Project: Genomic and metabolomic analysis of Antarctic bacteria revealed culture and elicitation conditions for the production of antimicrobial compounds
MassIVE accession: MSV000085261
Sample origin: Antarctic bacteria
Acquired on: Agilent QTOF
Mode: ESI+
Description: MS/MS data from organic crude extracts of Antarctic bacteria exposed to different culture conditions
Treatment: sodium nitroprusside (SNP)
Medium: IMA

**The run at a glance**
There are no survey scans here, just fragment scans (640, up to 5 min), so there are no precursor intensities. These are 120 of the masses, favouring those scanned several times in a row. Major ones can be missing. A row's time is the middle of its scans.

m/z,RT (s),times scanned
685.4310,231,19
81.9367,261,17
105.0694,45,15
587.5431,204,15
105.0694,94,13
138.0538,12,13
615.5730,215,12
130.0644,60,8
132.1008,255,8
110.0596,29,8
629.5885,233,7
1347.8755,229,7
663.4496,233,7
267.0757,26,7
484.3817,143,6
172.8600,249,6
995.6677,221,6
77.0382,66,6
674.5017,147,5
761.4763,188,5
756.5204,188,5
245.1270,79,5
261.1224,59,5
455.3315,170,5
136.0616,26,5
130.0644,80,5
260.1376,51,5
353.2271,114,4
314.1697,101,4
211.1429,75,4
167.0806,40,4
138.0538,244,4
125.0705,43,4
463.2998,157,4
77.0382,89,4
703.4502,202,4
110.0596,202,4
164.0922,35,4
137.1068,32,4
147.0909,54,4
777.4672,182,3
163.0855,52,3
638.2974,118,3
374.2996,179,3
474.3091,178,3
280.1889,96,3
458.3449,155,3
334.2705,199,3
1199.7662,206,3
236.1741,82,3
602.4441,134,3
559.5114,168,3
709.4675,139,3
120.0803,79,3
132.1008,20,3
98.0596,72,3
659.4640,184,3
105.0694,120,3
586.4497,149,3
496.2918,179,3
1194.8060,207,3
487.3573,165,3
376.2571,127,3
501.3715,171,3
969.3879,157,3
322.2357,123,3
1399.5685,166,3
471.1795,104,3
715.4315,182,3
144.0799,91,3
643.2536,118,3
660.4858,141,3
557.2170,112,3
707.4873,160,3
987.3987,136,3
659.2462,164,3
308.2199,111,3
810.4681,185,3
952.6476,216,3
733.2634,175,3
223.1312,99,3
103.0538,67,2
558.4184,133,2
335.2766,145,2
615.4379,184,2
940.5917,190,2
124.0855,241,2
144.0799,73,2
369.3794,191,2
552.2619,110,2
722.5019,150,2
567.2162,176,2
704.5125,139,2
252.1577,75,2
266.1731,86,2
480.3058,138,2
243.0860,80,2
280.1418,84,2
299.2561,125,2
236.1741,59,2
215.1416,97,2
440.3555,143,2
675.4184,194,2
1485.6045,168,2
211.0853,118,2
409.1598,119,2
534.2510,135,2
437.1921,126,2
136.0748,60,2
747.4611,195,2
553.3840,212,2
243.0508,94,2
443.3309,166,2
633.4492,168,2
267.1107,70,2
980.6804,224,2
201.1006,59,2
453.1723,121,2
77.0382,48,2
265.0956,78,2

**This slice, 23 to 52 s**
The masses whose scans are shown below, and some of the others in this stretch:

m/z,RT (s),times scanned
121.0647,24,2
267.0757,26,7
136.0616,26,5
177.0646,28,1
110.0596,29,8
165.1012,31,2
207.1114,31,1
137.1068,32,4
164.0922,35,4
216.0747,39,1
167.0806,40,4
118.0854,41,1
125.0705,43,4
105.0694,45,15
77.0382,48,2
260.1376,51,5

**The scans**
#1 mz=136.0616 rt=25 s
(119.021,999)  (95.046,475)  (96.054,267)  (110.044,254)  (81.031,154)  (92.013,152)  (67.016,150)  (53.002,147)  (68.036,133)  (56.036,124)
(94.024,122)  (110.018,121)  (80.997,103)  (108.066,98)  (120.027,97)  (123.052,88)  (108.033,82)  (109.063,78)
Tentative composition C5H6N5+. A better scan would help confirm this.

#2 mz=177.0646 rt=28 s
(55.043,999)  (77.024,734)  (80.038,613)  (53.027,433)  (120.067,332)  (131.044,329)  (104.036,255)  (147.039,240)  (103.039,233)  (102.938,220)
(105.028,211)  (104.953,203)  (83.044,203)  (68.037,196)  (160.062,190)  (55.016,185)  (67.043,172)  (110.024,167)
Ion C9H9N2O2+, likely [M+H]+ of C9H8N2O2; structure open. A better scan would help confirm this.
Peak assignments: 55.016 C3H3O+; 110.024 C5H4NO2+

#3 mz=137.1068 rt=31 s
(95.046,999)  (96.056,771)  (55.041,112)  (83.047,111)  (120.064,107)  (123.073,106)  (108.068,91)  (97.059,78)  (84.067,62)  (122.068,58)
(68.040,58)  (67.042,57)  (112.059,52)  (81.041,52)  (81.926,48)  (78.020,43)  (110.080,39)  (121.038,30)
Ion C8H13N2+, likely [M+H]+ of C8H12N2; structure open.

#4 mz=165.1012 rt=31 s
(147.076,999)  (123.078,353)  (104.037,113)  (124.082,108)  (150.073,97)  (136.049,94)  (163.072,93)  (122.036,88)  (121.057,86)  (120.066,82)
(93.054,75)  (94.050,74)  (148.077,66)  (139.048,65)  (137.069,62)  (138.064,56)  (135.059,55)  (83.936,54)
Tentative composition C9H13N2O+. A better scan would help confirm this. Some main peaks are unassigned, so the spectrum may be mixed.

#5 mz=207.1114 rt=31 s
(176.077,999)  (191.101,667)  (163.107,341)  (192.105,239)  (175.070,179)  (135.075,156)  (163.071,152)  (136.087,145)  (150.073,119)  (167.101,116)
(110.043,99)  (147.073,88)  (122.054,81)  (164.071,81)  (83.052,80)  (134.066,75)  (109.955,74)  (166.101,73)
Tentative composition C11H15N2O2+. A better scan would help confirm this. Some main peaks are unassigned, so the spectrum may be mixed.

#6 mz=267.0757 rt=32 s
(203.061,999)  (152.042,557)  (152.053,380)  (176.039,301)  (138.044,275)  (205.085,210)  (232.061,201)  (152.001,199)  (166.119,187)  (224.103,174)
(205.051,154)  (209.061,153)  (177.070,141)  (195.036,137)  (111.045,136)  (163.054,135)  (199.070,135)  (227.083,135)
Tentative composition C10H16N2NaO3S+. A better scan would help confirm this.
Possible structures for C10H16N2O3S [M+Na]+ (probability): Cyclo(L-Pro-OMet), C[S+]([O-])CCC1NC(=O)C2CCCN2C1=O (0.26); not listed (0.74)
Peak assignments: 111.045 C6H7O2+; 152.053 C8H10NS+; 203.061 C9H12N2NaS+; 209.061 C9H14NaO2S+

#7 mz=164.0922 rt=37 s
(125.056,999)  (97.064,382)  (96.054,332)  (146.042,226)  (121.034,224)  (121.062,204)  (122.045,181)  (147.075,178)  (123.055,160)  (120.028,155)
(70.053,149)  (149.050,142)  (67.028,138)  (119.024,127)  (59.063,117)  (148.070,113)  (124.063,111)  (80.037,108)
The ion is C7H10N5+. A better scan would help confirm this.

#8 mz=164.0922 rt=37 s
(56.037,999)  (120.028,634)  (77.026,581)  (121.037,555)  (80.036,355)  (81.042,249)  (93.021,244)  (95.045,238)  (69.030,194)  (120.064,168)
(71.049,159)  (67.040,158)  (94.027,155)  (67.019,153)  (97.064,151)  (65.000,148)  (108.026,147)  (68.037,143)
Tentatively 6-dimethylaminopurine, CN(C)c1ncnc2nc[nH]c12 (C7H9N5, [M+H]+). A better scan would help confirm this.
Possible structures for C7H9N5 [M+H]+ (probability): 6-dimethylaminopurine, CN(C)c1ncnc2nc[nH]c12 (0.64); not listed (0.36)

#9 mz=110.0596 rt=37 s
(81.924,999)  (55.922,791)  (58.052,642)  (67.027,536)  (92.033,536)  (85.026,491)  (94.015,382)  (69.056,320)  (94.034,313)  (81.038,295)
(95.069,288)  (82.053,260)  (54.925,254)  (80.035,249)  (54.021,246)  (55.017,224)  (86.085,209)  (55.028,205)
Tentative composition C6H8NO+.

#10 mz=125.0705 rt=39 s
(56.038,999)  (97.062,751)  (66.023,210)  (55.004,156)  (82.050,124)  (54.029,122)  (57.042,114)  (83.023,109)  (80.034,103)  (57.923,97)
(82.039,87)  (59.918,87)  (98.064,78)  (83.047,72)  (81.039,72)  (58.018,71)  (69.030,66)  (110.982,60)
Ion C6H9N2O+, likely [M+H]+ of C6H8N2O; structure open.
Possible structures for C6H8N2O [M+H]+ (probability): 2-methoxy-3-methylpyrazine, COc1nccnc1C (0.18); 3-oxa-6,7-diazatricyclo[3.2.2.02,4]non-6-ene, C1CC2N=NC1C1OC21 (0.04); not listed (0.78)
Peak assignments: 83.023 C3H3N2O+

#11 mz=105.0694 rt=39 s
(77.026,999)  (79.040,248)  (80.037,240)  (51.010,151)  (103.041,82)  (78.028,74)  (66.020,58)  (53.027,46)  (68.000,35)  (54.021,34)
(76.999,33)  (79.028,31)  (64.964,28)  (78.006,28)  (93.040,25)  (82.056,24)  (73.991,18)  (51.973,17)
Tentative composition C8H9+. A better scan would help confirm this. Some main peaks are unassigned, so the spectrum may be mixed.

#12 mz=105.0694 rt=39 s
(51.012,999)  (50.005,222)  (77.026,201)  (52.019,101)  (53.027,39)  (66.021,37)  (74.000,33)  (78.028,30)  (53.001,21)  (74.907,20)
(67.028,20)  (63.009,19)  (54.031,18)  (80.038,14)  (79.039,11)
Tentative composition C8H9+. A better scan would help confirm this. Some main peaks are unassigned, so the spectrum may be mixed.

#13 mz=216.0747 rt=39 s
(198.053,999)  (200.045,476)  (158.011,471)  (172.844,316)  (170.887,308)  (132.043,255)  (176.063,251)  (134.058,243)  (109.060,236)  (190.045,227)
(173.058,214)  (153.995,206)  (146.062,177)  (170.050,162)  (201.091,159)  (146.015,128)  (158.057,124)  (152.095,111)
Tentative composition C11H10N3O2+. A better scan would help confirm this.

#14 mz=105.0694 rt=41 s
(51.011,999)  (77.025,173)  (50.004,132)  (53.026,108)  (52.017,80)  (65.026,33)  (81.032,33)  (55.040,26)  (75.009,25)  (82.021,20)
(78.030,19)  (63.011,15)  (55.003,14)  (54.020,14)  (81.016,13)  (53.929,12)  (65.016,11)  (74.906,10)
Tentative composition C8H9+. A better scan would help confirm this. Some main peaks are unassigned, so the spectrum may be mixed.

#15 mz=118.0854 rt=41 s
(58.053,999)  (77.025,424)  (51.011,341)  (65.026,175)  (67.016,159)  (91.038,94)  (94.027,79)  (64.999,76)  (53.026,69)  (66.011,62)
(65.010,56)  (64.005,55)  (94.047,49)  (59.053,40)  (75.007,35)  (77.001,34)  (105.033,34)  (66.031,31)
Tentative composition C5H12NO2+. A better scan would help confirm this. Some main peaks are unassigned, so the spectrum may be mixed.

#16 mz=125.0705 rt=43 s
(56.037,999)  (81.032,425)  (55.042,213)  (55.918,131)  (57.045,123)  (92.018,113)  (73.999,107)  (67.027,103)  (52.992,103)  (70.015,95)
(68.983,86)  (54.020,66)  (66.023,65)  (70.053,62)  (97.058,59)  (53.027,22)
Ion C6H9N2O+, likely [M+H]+ of C6H8N2O; structure open. A better scan would help confirm this.
Possible structures for C6H8N2O [M+H]+ (probability): 2-methoxy-3-methylpyrazine, COc1nccnc1C (0.15); 3-oxa-6,7-diazatricyclo[3.2.2.02,4]non-6-ene, C1CC2N=NC1C1OC21 (0.03); not listed (0.82)
Peak assignments: 57.045 C2H5N2+; 81.032 C5H5O+

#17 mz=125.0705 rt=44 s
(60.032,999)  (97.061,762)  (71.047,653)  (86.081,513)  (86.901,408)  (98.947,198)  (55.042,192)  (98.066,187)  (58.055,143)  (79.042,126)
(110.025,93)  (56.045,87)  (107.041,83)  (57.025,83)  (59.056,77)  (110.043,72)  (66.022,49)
Tentative composition C6H9N2O+.

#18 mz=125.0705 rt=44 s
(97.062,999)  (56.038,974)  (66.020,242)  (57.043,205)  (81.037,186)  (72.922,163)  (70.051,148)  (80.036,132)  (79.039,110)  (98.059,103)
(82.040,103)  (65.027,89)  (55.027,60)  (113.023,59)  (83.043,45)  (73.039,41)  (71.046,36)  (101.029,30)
Ion C6H9N2O+, likely [M+H]+ of C6H8N2O; structure open. A better scan would help confirm this.
Possible structures for C6H8N2O [M+H]+ (probability): 2-methoxy-3-methylpyrazine, COc1nccnc1C (0.15); 3-oxa-6,7-diazatricyclo[3.2.2.02,4]non-6-ene, C1CC2N=NC1C1OC21 (0.03); not listed (0.82)
Peak assignments: 73.039 C2H5N2O+; 98.059 C5H8NO+

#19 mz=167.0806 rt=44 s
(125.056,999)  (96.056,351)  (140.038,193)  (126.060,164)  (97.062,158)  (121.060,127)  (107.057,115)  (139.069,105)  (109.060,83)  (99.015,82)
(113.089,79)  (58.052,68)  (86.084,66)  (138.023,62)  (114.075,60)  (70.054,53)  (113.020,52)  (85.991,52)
Tentative composition C8H11N2O2+. A better scan would help confirm this. Some main peaks are unassigned, so the spectrum may be mixed.

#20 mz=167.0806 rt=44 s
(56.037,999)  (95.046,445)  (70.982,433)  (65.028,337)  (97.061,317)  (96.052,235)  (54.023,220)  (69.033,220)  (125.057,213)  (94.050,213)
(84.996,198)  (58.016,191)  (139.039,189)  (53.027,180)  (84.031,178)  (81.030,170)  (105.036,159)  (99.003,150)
Tentative composition C8H11N2O2+. Some main peaks are unassigned, so the spectrum may be mixed.

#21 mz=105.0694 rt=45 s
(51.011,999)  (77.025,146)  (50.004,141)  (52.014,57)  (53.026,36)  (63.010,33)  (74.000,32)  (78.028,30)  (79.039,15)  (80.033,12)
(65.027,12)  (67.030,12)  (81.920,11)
Tentative composition C8H9+. A better scan would help confirm this. Some main peaks are unassigned, so the spectrum may be mixed.

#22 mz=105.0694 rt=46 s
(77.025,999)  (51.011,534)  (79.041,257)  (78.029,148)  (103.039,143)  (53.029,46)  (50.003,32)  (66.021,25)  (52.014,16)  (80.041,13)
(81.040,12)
Tentative composition C8H9+. A better scan would help confirm this. Some main peaks are unassigned, so the spectrum may be mixed.

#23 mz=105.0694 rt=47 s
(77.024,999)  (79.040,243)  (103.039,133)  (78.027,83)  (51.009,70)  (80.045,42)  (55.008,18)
Tentative composition C8H9+. A better scan would help confirm this.

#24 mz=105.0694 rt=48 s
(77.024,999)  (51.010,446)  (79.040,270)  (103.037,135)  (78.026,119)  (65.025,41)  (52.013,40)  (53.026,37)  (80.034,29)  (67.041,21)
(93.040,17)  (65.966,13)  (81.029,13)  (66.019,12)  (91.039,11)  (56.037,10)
Tentative composition C8H9+. A better scan would help confirm this. Some main peaks are unassigned, so the spectrum may be mixed.

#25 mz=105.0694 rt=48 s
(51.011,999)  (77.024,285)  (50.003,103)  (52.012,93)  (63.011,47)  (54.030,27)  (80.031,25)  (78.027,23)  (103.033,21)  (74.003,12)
Tentative composition C8H9+. A better scan would help confirm this. Some main peaks are unassigned, so the spectrum may be mixed.

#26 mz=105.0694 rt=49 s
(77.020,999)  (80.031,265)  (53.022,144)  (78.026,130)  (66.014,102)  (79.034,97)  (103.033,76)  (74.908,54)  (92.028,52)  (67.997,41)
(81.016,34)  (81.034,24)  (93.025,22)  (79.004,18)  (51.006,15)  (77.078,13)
Tentative composition C8H9+. A better scan would help confirm this. Some main peaks are unassigned, so the spectrum may be mixed.

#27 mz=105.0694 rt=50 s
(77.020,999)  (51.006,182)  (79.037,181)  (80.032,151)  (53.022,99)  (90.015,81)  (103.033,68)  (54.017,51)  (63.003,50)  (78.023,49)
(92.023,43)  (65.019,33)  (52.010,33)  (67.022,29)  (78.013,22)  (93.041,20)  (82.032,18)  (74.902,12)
Tentative composition C8H9+. A better scan would help confirm this. Some main peaks are unassigned, so the spectrum may be mixed.

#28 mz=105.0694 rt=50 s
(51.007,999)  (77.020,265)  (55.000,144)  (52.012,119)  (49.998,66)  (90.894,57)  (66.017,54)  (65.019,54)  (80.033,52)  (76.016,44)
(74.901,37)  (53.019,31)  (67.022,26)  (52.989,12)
Tentative composition C8H9+. Some main peaks are unassigned, so the spectrum may be mixed.

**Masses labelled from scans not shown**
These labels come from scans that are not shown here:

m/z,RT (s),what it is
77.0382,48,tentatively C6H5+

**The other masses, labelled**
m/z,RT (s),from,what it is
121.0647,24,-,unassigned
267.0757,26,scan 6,tentatively C10H16N2NaO3S+
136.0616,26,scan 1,tentatively C5H6N5+
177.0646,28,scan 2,probably C9H8N2O2 [M+H]+
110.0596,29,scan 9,tentatively C6H8NO+
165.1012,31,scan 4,tentatively C9H13N2O+ (the spectrum may be mixed)
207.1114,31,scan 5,tentatively C11H15N2O2+ (the spectrum may be mixed)
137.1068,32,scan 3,probably C8H12N2 [M+H]+
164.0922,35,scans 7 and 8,"tentatively 6-dimethylaminopurine, C7H9N5 [M+H]+"
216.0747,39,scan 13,tentatively C11H10N3O2+
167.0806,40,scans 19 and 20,tentatively C8H11N2O2+ (the spectrum may be mixed)
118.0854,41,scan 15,tentatively C5H12NO2+ (the spectrum may be mixed)
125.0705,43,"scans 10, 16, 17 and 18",probably C6H8N2O [M+H]+
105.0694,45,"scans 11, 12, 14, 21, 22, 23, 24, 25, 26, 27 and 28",tentatively C8H9+ (the spectrum may be mixed)
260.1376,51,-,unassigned